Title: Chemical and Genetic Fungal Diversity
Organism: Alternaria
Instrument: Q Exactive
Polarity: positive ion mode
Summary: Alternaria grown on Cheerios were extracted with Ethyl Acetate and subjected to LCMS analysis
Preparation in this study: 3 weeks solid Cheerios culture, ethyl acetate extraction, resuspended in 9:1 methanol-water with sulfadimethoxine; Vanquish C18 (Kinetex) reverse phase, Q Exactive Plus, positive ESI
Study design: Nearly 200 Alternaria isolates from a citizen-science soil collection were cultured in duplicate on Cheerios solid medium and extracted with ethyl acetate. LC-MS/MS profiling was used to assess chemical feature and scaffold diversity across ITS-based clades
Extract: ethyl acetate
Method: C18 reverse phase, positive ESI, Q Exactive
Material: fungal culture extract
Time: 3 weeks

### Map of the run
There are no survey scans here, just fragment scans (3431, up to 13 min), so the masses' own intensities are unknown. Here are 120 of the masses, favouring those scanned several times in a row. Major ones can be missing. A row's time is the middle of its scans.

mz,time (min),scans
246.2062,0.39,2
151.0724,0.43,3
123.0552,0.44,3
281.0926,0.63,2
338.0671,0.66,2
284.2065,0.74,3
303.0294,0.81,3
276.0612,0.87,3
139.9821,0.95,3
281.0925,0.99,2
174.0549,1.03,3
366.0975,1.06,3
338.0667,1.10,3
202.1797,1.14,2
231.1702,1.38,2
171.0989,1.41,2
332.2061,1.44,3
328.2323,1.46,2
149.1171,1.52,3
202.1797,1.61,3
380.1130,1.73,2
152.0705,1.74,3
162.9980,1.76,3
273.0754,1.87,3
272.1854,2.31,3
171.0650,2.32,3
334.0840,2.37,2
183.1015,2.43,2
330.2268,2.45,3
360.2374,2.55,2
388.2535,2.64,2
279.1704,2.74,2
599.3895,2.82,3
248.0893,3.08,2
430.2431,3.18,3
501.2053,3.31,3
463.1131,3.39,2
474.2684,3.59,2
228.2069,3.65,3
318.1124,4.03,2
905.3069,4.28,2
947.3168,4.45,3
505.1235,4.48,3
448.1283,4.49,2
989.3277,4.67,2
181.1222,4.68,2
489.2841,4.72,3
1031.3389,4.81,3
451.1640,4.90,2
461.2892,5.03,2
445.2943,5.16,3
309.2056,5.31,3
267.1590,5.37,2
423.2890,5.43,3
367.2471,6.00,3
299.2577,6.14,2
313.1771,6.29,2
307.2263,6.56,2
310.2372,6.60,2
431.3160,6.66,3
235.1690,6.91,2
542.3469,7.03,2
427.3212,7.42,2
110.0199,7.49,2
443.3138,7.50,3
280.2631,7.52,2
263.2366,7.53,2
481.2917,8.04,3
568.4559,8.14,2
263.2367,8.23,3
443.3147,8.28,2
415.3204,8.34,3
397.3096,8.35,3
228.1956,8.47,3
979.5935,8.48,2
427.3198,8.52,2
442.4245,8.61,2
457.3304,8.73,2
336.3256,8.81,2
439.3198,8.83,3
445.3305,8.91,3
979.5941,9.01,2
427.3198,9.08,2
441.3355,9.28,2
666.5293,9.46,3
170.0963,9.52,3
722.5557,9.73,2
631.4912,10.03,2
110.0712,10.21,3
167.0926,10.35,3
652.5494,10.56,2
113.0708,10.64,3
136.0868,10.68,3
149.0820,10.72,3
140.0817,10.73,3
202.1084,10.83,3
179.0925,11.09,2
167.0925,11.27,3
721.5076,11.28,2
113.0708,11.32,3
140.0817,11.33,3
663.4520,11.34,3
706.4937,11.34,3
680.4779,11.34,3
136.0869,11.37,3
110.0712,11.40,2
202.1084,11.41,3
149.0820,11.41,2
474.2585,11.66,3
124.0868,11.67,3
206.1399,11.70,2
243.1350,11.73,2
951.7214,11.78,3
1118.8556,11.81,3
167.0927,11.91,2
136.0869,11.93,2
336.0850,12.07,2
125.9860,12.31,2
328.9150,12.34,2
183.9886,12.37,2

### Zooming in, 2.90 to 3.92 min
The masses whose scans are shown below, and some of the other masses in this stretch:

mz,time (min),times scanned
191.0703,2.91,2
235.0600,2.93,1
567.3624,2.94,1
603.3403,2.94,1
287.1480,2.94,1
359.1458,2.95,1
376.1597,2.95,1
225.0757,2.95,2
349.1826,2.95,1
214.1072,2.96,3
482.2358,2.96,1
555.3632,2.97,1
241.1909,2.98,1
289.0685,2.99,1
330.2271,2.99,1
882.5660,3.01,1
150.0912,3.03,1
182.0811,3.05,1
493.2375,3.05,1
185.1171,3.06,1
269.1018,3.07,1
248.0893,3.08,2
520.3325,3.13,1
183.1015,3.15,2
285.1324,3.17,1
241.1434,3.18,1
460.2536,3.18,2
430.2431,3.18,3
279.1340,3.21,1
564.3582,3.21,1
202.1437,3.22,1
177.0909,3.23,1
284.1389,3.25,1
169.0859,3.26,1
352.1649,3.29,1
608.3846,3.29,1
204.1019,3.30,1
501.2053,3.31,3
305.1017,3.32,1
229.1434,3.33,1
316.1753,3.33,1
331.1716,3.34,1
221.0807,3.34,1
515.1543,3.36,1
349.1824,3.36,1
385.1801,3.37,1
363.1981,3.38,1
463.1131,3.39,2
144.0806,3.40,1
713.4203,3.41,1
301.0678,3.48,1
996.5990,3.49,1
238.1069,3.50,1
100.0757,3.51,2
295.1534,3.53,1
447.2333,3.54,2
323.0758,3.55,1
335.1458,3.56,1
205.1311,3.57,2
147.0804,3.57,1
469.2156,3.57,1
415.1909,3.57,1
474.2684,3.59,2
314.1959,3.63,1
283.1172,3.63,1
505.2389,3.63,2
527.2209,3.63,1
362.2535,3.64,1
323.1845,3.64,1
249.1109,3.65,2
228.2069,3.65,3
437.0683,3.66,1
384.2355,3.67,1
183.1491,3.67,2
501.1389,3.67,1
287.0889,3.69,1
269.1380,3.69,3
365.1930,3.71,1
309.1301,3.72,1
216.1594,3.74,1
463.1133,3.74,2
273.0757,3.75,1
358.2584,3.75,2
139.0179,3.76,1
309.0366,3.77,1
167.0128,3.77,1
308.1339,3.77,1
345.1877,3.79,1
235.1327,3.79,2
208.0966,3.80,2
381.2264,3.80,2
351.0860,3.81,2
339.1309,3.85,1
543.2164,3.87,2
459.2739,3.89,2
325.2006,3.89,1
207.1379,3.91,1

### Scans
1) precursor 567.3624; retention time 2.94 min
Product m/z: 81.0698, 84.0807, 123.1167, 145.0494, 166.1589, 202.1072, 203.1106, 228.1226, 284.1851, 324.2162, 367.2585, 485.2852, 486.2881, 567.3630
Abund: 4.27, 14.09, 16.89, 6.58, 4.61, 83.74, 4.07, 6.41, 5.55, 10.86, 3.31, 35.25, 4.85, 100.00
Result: Likely formula C30H50N2O8 ([M+H]+, ion C30H51N2O8+). Estimated probability 0.89.
Fragment ions:
  81.0698: C6H9+
  84.0807: C5H10N+
  145.0494: C6H9O4+
  166.1589: C11H20N+
  202.1072: C9H16NO4+
  228.1226: C11H18NO4+
  284.1851: C15H26NO4+
  324.2162: C18H30NO4+
  485.2852: C24H41N2O8+
  567.3630: precursor

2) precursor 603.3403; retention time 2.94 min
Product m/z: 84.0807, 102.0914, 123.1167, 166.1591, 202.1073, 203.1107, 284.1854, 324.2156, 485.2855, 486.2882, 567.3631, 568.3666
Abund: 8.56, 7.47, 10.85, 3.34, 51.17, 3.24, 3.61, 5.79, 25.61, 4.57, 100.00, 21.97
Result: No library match. No formula scored well. Precursor loses HCl to 567.3631. Small ions: 102.0914 C5H12NO+, 84.0807 C5H10N+.

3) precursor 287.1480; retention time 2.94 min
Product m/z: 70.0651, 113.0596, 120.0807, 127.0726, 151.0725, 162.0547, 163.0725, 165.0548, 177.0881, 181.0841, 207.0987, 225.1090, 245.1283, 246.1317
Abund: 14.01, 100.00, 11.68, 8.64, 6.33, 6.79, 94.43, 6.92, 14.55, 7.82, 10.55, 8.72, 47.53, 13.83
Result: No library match. No formula scored well. Small ions: 120.0807 C8H10N+, 113.0596 C6H9O2+, 70.0651 C4H8N+.

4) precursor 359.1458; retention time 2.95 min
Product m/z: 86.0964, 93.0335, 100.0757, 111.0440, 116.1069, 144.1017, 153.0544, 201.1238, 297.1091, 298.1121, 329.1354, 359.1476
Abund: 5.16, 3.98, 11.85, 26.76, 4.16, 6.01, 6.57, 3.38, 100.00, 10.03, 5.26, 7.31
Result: Likely formula C18H24O6 ([M+Na]+, ion C18H24NaO6+). This scan alone may not settle the call. Estimated probability 0.87.
Fragment ions:
  111.0440: C6H7O2+
  153.0544: C8H9O3+
  297.1091: C16H18NaO4+
  329.1354: C17H22NaO5+
  359.1476: precursor

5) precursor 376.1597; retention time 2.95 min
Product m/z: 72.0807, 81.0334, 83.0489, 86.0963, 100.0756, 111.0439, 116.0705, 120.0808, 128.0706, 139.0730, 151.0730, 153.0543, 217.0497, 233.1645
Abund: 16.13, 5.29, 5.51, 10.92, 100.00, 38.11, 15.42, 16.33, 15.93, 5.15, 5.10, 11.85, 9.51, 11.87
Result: Composition C16H26NO9+; not identified further. Estimated probability 0.97. Class: Carboxylic acids and derivatives.
Fragment ions:
  72.0807: C4H10N+
  81.0334: C5H5O+
  83.0489: C5H7O+
  86.0963: C5H12N+
  100.0756: C5H10NO+
  111.0439: C6H7O2+
  116.0705: C5H10NO2+
  120.0808: C8H10N+
  128.0706: C6H10NO2+
  153.0543: C8H9O3+

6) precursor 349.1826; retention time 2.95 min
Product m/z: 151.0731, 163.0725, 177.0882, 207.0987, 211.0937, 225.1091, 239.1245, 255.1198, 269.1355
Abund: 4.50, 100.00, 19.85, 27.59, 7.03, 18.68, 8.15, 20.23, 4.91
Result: [M+H]+ of C12H24N6O6; a weak lead is COCN(CO)c1nc(N(CO)CO)nc(N(COC)COC)n1 or something close to it. Estimated probability 0.52. Class: Organonitrogen compounds.
Fragment ions:
  163.0725: C6H7N6+
  177.0882: C7H9N6+
  255.1198: C9H15N6O3+
  269.1355: C10H17N6O3+

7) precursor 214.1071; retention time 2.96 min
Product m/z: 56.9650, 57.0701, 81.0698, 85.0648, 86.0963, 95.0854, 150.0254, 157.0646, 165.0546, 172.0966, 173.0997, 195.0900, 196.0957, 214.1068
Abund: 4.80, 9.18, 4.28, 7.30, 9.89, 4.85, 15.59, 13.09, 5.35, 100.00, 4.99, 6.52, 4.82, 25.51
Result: Likely formula C10H15NO4 ([M+H]+, ion C10H16NO4+). Estimated probability 0.84.
Fragment ions:
  57.0701: C4H9+
  81.0698: C6H9+
  85.0648: C5H9O+
  86.0963: C5H12N+
  95.0854: C7H11+
  165.0546: C9H9O3+
  172.0966: C8H14NO3+
  196.0957: C10H14NO3+
  214.1068: precursor

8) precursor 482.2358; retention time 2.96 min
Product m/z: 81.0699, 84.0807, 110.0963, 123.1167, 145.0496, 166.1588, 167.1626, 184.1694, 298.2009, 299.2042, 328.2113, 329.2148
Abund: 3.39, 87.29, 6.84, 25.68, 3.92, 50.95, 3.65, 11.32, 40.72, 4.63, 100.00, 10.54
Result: Likely formula C22H37NO9 ([M+Na]+, ion C22H37NNaO9+). This ion alone may not settle the call. Estimated probability 0.80.
Fragment ions:
  84.0807: C5H10N+
  110.0963: C7H12N+
  166.1588: C11H20N+
  184.1694: C11H22NO+
  298.2009: C16H28NO4+
  328.2113: C17H30NO5+

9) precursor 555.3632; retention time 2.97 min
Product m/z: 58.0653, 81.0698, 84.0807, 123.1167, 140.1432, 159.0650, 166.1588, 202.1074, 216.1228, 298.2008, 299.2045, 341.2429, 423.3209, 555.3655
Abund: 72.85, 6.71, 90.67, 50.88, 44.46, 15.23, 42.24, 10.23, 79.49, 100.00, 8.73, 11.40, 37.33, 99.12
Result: Likely formula C29H50N2O8 ([M+H]+, ion C29H51N2O8+). Estimated probability 0.90.
Fragment ions:
  58.0653: C3H8N+
  81.0698: C6H9+
  84.0807: C5H10N+
  140.1432: C9H18N+
  159.0650: C7H11O4+
  166.1588: C11H20N+
  202.1074: C9H16NO4+
  216.1228: C10H18NO4+
  298.2008: C16H28NO4+
  341.2429: C18H33N2O4+
  423.3209: C24H43N2O4+
  555.3655: precursor

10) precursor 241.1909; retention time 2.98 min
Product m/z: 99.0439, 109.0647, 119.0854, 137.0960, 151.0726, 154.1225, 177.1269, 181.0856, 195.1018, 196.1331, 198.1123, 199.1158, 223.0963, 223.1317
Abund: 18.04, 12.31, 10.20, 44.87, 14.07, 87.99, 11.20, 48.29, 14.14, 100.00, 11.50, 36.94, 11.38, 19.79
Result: Likely formula C13H21NO2 ([M+NH4]+, ion C13H25N2O2+). Estimated probability 0.75.
Fragment ions:
  99.0439: C5H7O2+
  109.0647: C7H9O+
  119.0854: C9H11+
  137.0960: C9H13O+
  154.1225: C9H16NO+
  177.1269: C12H17O+
  196.1331: C11H18NO2+

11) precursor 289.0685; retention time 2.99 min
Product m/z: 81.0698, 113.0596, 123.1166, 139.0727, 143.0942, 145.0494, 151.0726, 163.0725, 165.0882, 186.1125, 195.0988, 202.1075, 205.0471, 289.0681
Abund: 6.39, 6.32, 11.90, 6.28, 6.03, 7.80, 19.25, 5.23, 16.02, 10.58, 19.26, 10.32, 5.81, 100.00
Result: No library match. No formula scored well. Small ions: 145.0494 C6H9O4+, 113.0596 C6H9O2+, 81.0698 C6H9+.

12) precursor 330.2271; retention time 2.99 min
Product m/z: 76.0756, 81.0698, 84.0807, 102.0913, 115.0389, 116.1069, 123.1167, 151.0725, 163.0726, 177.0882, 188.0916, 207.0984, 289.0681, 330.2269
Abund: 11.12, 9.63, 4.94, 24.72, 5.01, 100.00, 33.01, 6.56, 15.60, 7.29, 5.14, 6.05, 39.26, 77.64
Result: Likely formula C17H31NO5 ([M+H]+, ion C17H32NO5+). Estimated probability 0.89. Class: Fatty Acyls.
Fragment ions:
  76.0756: C3H10NO+
  81.0698: C6H9+
  84.0807: C5H10N+
  102.0913: C5H12NO+
  115.0389: C5H7O3+
  116.1069: C6H14NO+
  188.0916: C8H14NO4+
  330.2269: precursor
Possible structures for C17H31NO5 [M+H]+ (probability):
  COCCN1C(C)(C)CC(OC(=O)CCCC(=O)O)CC1(C)C (in silico), p=0.09
  COCCN1C(C)(C)CC(OC(=O)CCC(=O)OC)CC1(C)C (in silico), p=0.06
  not listed, p=0.85

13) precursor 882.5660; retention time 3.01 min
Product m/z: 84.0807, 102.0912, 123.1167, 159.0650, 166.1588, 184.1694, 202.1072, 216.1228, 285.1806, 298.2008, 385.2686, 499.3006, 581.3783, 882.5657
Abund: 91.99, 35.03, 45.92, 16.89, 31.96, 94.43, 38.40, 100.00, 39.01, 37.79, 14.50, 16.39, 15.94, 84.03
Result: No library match. No formula scored well. Small ions: 166.1588 C11H20N+, 159.0650 C7H11O4+, 102.0912 C5H12NO+, 84.0807 C5H10N+.

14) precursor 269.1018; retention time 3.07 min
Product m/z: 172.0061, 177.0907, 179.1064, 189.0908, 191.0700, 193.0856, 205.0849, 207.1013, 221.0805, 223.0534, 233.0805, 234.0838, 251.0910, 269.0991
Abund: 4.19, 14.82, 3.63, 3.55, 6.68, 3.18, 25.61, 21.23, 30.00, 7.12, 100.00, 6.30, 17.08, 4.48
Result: Likely formula C13H16O6 ([M+H]+, ion C13H17O6+). Estimated probability 0.98.
Fragment ions:
  177.0907: C11H13O2+
  191.0700: C11H11O3+
  205.0849: C12H13O3+
  207.1013: C12H15O3+
  221.0805: C12H13O4+
  233.0805: C13H13O4+
  251.0910: C13H15O5+
  269.0991: precursor

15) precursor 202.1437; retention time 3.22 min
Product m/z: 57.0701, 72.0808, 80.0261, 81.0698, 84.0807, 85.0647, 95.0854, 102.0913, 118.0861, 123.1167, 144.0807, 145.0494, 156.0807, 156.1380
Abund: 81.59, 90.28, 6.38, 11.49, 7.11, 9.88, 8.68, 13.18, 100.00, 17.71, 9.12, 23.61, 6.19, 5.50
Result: Likely formula C10H19NO3 ([M+H]+, ion C10H20NO3+). Estimated probability 0.98. Class: Carboxylic acids and derivatives.
Fragment ions:
  57.0701: C4H9+
  72.0808: C4H10N+
  81.0698: C6H9+
  84.0807: C5H10N+
  85.0647: C5H9O+
  95.0854: C7H11+
  102.0913: C5H12NO+
  118.0861: C5H12NO2+
  156.1380: C9H18NO+

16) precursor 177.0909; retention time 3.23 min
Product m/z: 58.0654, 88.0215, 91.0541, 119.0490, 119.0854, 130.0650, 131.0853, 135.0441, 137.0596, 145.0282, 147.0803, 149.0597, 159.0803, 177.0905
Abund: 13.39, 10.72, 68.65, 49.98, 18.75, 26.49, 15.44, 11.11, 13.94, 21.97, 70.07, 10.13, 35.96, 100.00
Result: Composition C11H13O2+; not identified further. Estimated probability 0.99.
Fragment ions:
  91.0541: C7H7+
  119.0490: C8H7O+
  119.0854: C9H11+
  131.0853: C10H11+
  135.0441: C8H7O2+
  137.0596: C8H9O2+
  147.0803: C10H11O+
  149.0597: C9H9O2+
  159.0803: C11H11O+
  177.0905: precursor

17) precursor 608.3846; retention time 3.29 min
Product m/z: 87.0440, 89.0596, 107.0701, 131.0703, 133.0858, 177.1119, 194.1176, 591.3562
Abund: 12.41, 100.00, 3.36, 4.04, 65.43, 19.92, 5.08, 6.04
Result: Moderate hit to HO-PEG13-OH, OCCOCCOCCOCCOCCOCCOCCOCCOCCOCCOCCOCCOCCO; C26H54O14 as [M+NH4]+. The formula is firmer than the structure.
Fragment ions:
  87.0440: C4H7O2+
  89.0596: C4H9O2+
  133.0858: C6H13O3+
  177.1119: C8H17O4+

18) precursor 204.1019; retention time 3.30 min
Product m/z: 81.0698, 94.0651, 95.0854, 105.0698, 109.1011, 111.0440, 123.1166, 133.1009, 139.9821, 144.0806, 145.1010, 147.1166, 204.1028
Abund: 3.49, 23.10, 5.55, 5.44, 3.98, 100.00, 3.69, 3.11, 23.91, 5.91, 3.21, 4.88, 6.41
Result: Composition C12H14NO2+; not identified further. Estimated probability 0.99.
Fragment ions:
  94.0651: C6H8N+
  95.0854: C7H11+
  105.0698: C8H9+
  111.0440: C6H7O2+
  144.0806: C10H10N+
  204.1028: precursor
Possible structures for C12H13NO2 [M+H]+ (probability):
  [5-(anilinomethyl)furan-2-yl]methanol, OCc1ccc(CNc2ccccc2)o1, p=0.17
  not listed, p=0.83

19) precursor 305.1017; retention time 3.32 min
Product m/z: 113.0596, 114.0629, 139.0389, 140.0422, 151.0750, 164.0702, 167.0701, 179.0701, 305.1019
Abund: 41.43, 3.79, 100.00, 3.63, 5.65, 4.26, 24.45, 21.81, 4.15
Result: Likely formula C16H16O6 ([M+H]+, ion C16H17O6+). Estimated probability 0.99.
Fragment ions:
  113.0596: C6H9O2+
  139.0389: C7H7O3+
  151.0750: C9H11O2+
  167.0701: C9H11O3+
  179.0701: C10H11O3+
  305.1019: precursor

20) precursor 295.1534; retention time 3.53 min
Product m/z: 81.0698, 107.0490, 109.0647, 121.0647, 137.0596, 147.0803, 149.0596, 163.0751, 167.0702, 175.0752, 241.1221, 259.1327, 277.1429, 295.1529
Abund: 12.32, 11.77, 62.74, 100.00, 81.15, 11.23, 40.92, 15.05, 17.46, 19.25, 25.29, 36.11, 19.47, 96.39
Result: Likely formula C16H22O5 ([M+H]+, ion C16H23O5+). Estimated probability 0.95.
Fragment ions:
  81.0698: C6H9+
  107.0490: C7H7O+
  109.0647: C7H9O+
  121.0647: C8H9O+
  137.0596: C8H9O2+
  147.0803: C10H11O+
  149.0596: C9H9O2+
  163.0751: C10H11O2+
  167.0702: C9H11O3+
  175.0752: C11H11O2+
  241.1221: C16H17O2+
  259.1327: C16H19O3+
  277.1429: C16H21O4+
  295.1529: precursor

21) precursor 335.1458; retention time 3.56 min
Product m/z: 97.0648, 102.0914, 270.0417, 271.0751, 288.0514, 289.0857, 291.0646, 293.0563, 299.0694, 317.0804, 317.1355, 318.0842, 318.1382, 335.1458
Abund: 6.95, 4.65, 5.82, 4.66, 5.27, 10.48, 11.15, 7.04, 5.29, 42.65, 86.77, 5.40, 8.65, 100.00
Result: Likely formula C16H24O6 ([M+Na]+, ion C16H24NaO6+). Estimated probability 0.94.
Fragment ions:
  97.0648: C6H9O+
  317.1355: C16H22NaO5+
  335.1458: precursor

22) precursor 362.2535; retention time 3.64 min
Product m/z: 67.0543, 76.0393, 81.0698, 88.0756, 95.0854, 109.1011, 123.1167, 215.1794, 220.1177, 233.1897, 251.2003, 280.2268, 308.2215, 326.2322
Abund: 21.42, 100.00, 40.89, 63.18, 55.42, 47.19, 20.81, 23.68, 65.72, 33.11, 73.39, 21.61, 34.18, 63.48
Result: Likely formula C18H35NO6 ([M+H]+, ion C18H36NO6+). Estimated probability 0.97. Class: Carboxylic acids and derivatives.
Fragment ions:
  67.0543: C5H7+
  76.0393: C2H6NO2+
  81.0698: C6H9+
  88.0756: C4H10NO+
  95.0854: C7H11+
  109.1011: C8H13+
  215.1794: C16H23+
  220.1177: C9H18NO5+
  233.1897: C16H25O+
  251.2003: C16H27O2+
  280.2268: C17H30NO2+
  308.2215: C18H30NO3+
  326.2322: C18H32NO4+
Possible structures for C18H35NO6 [M+H]+ (probability):
  O=C(O)CNC(=O)CCCCCCCC(O)C(O)CCCCCCO (in silico), p=0.16
  not listed, p=0.84

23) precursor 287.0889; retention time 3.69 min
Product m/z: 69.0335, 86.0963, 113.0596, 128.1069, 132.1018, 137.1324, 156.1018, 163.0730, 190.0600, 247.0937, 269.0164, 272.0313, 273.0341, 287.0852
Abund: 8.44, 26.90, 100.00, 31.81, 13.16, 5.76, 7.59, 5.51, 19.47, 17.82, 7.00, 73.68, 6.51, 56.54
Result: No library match. No formula scored well. Small ions: 156.1018 C8H14NO2+, 132.1018 C6H14NO2+, 128.1069 C7H14NO+, 113.0596 C6H9O2+, 86.0963 C5H12N+, 69.0335 C4H5O+.

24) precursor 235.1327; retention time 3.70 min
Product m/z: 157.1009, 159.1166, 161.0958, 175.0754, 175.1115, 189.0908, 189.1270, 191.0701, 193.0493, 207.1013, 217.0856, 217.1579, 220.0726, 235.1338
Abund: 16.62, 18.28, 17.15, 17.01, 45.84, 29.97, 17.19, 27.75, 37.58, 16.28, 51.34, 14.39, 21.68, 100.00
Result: Composition C14H19O3+; not identified further. Estimated probability 0.99. Class: Pyrans. Possibly formed in the source.
Fragment ions:
  157.1009: C12H13+
  159.1166: C12H15+
  161.0958: C11H13O+
  175.0754: C11H11O2+
  175.1115: C12H15O+
  189.0908: C12H13O2+
  189.1270: C13H17O+
  191.0701: C11H11O3+
  207.1013: C12H15O3+
  235.1338: precursor

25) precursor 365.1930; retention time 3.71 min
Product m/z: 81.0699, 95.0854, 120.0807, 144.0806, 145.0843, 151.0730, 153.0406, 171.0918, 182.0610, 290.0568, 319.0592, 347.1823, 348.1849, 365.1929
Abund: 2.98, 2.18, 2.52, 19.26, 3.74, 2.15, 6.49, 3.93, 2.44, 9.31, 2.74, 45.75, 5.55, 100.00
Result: Likely formula C18H30O6 ([M+Na]+, ion C18H30NaO6+). This scan alone may not settle the call. Estimated probability 0.89.
Fragment ions:
  81.0699: C6H9+
  95.0854: C7H11+
  151.0730: C7H12NaO2+
  347.1823: C18H28NaO5+
  365.1929: precursor

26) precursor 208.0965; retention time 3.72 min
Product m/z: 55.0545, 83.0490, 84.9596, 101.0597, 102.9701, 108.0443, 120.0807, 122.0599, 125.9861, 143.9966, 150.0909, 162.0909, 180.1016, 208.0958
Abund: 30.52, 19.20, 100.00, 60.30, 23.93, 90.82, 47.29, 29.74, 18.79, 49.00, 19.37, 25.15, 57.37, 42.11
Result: Composition C11H14NO3+; not identified further. Estimated probability 0.98.
Fragment ions:
  55.0545: C4H7+
  83.0490: C5H7O+
  101.0597: C5H9O2+
  108.0443: C6H6NO+
  120.0807: C8H10N+
  122.0599: C7H8NO+
  150.0909: C9H12NO+
  162.0909: C10H12NO+
  180.1016: C10H14NO2+
  208.0958: precursor
Possible structures for C11H15NO4 [M+H-H2O]+ (probability):
  5-[2-formyl-5-(hydroxymethyl)pyrrol-1-yl]pentanoic acid, O=Cc1ccc(CO)n1CCCCC(=O)O (in silico), p=0.13
  not listed, p=0.87

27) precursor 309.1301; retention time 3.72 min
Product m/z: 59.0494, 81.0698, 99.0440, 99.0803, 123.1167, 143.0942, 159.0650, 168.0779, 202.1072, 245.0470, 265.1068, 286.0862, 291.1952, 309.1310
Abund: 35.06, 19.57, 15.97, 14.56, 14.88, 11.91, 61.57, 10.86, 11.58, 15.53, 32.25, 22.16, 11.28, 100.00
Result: Ion formula probably C14H22NaO6+. This ion alone may not settle the call. Estimated probability 0.77.
Fragment ions:
  59.0494: C3H7O+
  81.0698: C6H9+
  99.0440: C5H7O2+
  99.0803: C6H11O+
  159.0650: C7H11O4+
  168.0779: C9H12O3+•
  309.1310: precursor

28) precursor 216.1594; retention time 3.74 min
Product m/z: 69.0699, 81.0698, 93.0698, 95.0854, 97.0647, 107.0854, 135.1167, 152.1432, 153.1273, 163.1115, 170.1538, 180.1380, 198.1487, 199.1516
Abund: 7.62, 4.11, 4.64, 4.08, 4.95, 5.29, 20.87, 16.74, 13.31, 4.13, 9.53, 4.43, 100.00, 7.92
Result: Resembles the [M+H]+ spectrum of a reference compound (CCCC(C)CC(CN)CC(=O)O, m/z 188.1645); the precursor differs by +CO. That gives C11H21NO3 ([M+H]+). The scaffold is a hypothesis.
Fragment ions:
  69.0699: C5H9+
  81.0698: C6H9+
  93.0698: C7H9+
  95.0854: C7H11+
  97.0647: C6H9O+
  107.0854: C8H11+
  135.1167: C10H15+
  152.1432: C10H18N+
  153.1273: C10H17O+
  163.1115: C11H15O+
  170.1538: C10H20NO+
  180.1380: C11H18NO+
  198.1487: C11H20NO2+

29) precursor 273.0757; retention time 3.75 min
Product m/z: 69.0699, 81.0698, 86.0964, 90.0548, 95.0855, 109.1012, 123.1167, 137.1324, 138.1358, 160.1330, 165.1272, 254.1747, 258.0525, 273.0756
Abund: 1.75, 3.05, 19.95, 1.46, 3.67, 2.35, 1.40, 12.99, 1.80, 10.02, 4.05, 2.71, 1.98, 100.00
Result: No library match. No formula scored well. Small ions: 90.0548 C3H8NO2+, 86.0964 C5H12N+, 69.0699 C5H9+.

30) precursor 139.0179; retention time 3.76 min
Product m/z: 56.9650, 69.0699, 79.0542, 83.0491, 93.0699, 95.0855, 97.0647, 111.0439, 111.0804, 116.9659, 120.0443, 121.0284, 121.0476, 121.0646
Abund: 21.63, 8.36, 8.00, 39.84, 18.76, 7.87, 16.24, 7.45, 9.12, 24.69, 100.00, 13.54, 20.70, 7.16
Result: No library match. No formula scored well.

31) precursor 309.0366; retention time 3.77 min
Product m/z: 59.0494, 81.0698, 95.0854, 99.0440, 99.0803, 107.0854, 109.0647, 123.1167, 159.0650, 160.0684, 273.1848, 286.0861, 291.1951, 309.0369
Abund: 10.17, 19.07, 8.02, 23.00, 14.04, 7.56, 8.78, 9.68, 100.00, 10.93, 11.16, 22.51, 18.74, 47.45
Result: Composition C15H10NaO6+; not identified further. This ion alone may not settle the call.

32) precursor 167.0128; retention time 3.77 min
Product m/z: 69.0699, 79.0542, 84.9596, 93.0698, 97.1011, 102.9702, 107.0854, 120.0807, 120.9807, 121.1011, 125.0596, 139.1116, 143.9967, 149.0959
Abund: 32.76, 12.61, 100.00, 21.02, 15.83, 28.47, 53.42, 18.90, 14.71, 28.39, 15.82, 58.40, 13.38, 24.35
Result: Likely inorganic or metal-containing ion. This scan alone may not settle the call. Estimated probability 0.78.

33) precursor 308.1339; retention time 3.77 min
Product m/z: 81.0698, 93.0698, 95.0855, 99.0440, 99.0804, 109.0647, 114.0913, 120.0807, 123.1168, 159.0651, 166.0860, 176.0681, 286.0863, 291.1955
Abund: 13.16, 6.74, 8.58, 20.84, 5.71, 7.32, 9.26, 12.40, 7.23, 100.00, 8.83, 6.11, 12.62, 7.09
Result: Likely formula C12H18O8 ([M+NH4]+, ion C12H22NO8+). Estimated probability 0.74.
Fragment ions:
  81.0698: C6H9+
  93.0698: C7H9+
  95.0855: C7H11+
  99.0440: C5H7O2+
  99.0804: C6H11O+
  109.0647: C7H9O+
  159.0651: C7H11O4+
  166.0860: C9H12NO2+

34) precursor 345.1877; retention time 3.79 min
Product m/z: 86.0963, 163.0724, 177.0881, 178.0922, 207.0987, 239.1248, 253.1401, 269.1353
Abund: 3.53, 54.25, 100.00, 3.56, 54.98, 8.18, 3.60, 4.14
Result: Ion formula probably C15H30NaO7+. This ion alone may not settle the call. Estimated probability 0.85.
Fragment ions:
  239.1248: C11H20NaO4+
  269.1353: C12H22NaO5+

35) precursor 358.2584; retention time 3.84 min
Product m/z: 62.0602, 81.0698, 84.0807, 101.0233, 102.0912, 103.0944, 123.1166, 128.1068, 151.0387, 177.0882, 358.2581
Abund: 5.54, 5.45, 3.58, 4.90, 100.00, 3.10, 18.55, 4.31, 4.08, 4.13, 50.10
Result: Ion formula probably C19H36NO5+. Estimated probability 0.61.
Fragment ions:
  62.0602: C2H8NO+
  81.0698: C6H9+
  101.0233: C4H5O3+
  102.0912: C5H12NO+
  128.1068: C7H14NO+
  151.0387: C8H7O3+
  358.2581: precursor
Possible structures for C19H35NO5 [M+H]+ (probability):
  CCCCOC(=O)CCC(=O)OC1CC(C)(C)N(CCO)C(C)(C)C1 (in silico), p=0.12
  not listed, p=0.88

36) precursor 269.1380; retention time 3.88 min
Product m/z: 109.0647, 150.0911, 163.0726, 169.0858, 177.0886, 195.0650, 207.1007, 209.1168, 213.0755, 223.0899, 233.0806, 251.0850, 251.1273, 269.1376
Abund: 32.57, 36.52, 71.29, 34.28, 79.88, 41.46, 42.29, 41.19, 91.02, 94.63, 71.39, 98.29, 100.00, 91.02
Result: Ion formula probably C14H21O5+. Estimated probability 0.83.
Fragment ions:
  109.0647: C7H9O+
  169.0858: C9H13O3+
  195.0650: C10H11O4+
  207.1007: C12H15O3+
  209.1168: C12H17O3+
  213.0755: C10H13O5+
  251.1273: C14H19O4+
  269.1376: precursor

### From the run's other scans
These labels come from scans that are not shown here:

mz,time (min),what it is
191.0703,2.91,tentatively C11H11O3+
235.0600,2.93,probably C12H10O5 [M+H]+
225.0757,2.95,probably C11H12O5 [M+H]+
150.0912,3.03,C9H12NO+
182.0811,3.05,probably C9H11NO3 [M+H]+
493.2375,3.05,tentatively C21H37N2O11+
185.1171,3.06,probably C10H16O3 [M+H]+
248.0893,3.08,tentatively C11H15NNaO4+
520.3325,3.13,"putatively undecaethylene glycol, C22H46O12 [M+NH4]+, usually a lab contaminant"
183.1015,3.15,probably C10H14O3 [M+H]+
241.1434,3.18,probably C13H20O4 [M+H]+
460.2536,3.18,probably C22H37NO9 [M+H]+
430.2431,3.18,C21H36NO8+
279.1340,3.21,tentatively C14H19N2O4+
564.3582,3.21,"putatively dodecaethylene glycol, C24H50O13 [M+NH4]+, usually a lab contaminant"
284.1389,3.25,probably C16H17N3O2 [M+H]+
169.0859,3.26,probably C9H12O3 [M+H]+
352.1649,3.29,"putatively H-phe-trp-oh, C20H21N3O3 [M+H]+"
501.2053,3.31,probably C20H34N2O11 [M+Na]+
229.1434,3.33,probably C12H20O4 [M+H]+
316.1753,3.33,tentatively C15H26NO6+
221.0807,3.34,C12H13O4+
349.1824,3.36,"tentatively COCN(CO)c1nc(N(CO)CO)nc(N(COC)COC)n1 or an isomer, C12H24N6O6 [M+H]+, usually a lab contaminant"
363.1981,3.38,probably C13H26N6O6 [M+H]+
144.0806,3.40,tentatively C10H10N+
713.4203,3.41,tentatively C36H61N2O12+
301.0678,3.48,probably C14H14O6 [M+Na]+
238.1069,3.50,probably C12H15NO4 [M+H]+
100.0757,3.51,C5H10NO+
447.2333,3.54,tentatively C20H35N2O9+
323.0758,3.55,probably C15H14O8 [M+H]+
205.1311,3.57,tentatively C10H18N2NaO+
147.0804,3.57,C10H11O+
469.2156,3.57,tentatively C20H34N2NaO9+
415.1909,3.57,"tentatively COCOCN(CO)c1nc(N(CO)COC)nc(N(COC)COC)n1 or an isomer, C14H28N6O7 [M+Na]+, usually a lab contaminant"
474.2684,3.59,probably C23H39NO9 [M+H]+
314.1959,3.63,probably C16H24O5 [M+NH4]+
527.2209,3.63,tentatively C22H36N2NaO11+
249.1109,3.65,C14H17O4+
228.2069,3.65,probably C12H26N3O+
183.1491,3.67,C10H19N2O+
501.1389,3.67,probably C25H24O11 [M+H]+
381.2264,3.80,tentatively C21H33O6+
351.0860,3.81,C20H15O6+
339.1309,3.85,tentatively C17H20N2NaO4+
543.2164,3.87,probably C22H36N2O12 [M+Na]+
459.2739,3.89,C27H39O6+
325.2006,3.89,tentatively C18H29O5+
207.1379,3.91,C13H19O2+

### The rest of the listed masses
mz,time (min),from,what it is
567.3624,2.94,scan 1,probably C30H50N2O8 [M+H]+
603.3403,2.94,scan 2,unassigned
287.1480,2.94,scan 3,unassigned
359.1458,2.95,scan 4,probably C18H24O6 [M+Na]+
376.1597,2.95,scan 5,C16H26NO9+
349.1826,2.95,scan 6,"tentatively COCN(CO)c1nc(N(CO)CO)nc(N(COC)COC)n1 or an isomer, C12H24N6O6 [M+H]+, usually a lab contaminant"
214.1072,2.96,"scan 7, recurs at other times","probably C10H15NO4 [M+H]+ (perhaps background, or a peak's tail)"
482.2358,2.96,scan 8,probably C22H37NO9 [M+Na]+
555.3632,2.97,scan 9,probably C29H50N2O8 [M+H]+
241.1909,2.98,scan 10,probably C13H21NO2 [M+NH4]+
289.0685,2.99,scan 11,unassigned
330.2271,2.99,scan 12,probably C17H31NO5 [M+H]+
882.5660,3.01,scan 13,unassigned
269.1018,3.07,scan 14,probably C13H16O6 [M+H]+
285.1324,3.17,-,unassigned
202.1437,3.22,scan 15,probably C10H19NO3 [M+H]+
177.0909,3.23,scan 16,C11H13O2+
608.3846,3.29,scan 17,"tentatively HO-PEG13-OH or an isomer, C26H54O14 [M+NH4]+, usually a lab contaminant"
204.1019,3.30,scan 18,C12H14NO2+
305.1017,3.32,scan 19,probably C16H16O6 [M+H]+
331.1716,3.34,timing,"probably [M+H-H2O]+ of the molecule that gives 349.1824 (tentatively COCN(CO)c1nc(N(CO)CO)nc(N(COC)COC)n1 or an isomer), usually a lab contaminant"
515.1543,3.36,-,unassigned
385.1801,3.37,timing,probably [M+Na]+ of the molecule that gives 363.1981 (C13H26N6O6)
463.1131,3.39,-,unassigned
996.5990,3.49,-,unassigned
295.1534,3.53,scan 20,probably C16H22O5 [M+H]+
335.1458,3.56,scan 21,probably C16H24O6 [M+Na]+
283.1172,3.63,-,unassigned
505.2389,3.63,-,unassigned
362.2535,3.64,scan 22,probably C18H35NO6 [M+H]+
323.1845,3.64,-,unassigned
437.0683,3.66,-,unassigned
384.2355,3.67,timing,probably [M+Na]+ of the molecule that gives 362.2535 (C18H35NO6)
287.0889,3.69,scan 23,unassigned
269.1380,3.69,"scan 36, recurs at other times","tentatively C14H21O5+ (perhaps background, or a peak's tail)"
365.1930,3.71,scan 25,probably C18H30O6 [M+Na]+
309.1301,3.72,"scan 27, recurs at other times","tentatively C14H22NaO6+ (perhaps background, or a peak's tail)"
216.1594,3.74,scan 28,probably C11H21NO3 [M+H]+
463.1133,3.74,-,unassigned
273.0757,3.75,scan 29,unassigned
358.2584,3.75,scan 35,tentatively C19H36NO5+
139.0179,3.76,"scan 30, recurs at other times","unassigned (perhaps background, or a peak's tail)"
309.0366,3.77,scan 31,probably C15H10NaO6+
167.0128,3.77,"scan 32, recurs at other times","probably an inorganic or metal-containing ion (perhaps background, or a peak's tail)"
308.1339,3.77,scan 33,probably C12H18O8 [M+NH4]+
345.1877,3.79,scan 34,tentatively C15H30NaO7+
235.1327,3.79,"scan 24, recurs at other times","C14H19O3+ (perhaps background, or a peak's tail)"
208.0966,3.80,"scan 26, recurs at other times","C11H14NO3+ (perhaps background, or a peak's tail)"

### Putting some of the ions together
- At 3.36 min, 2 masses probably come from one molecule, tentatively COCN(CO)c1nc(N(CO)CO)nc(N(COC)COC)n1 or an isomer (C12H24N6O6), usually a lab contaminant: 349.1824 [M+H]+ and 331.1716 [M+H-H2O]+.
- At 3.38 min, 2 masses probably come from one molecule, C13H26N6O6: 363.1981 [M+H]+ and 385.1801 [M+Na]+.
- At 3.64 min, 2 masses probably come from one molecule, C18H35NO6: 362.2535 [M+H]+ and 384.2355 [M+Na]+.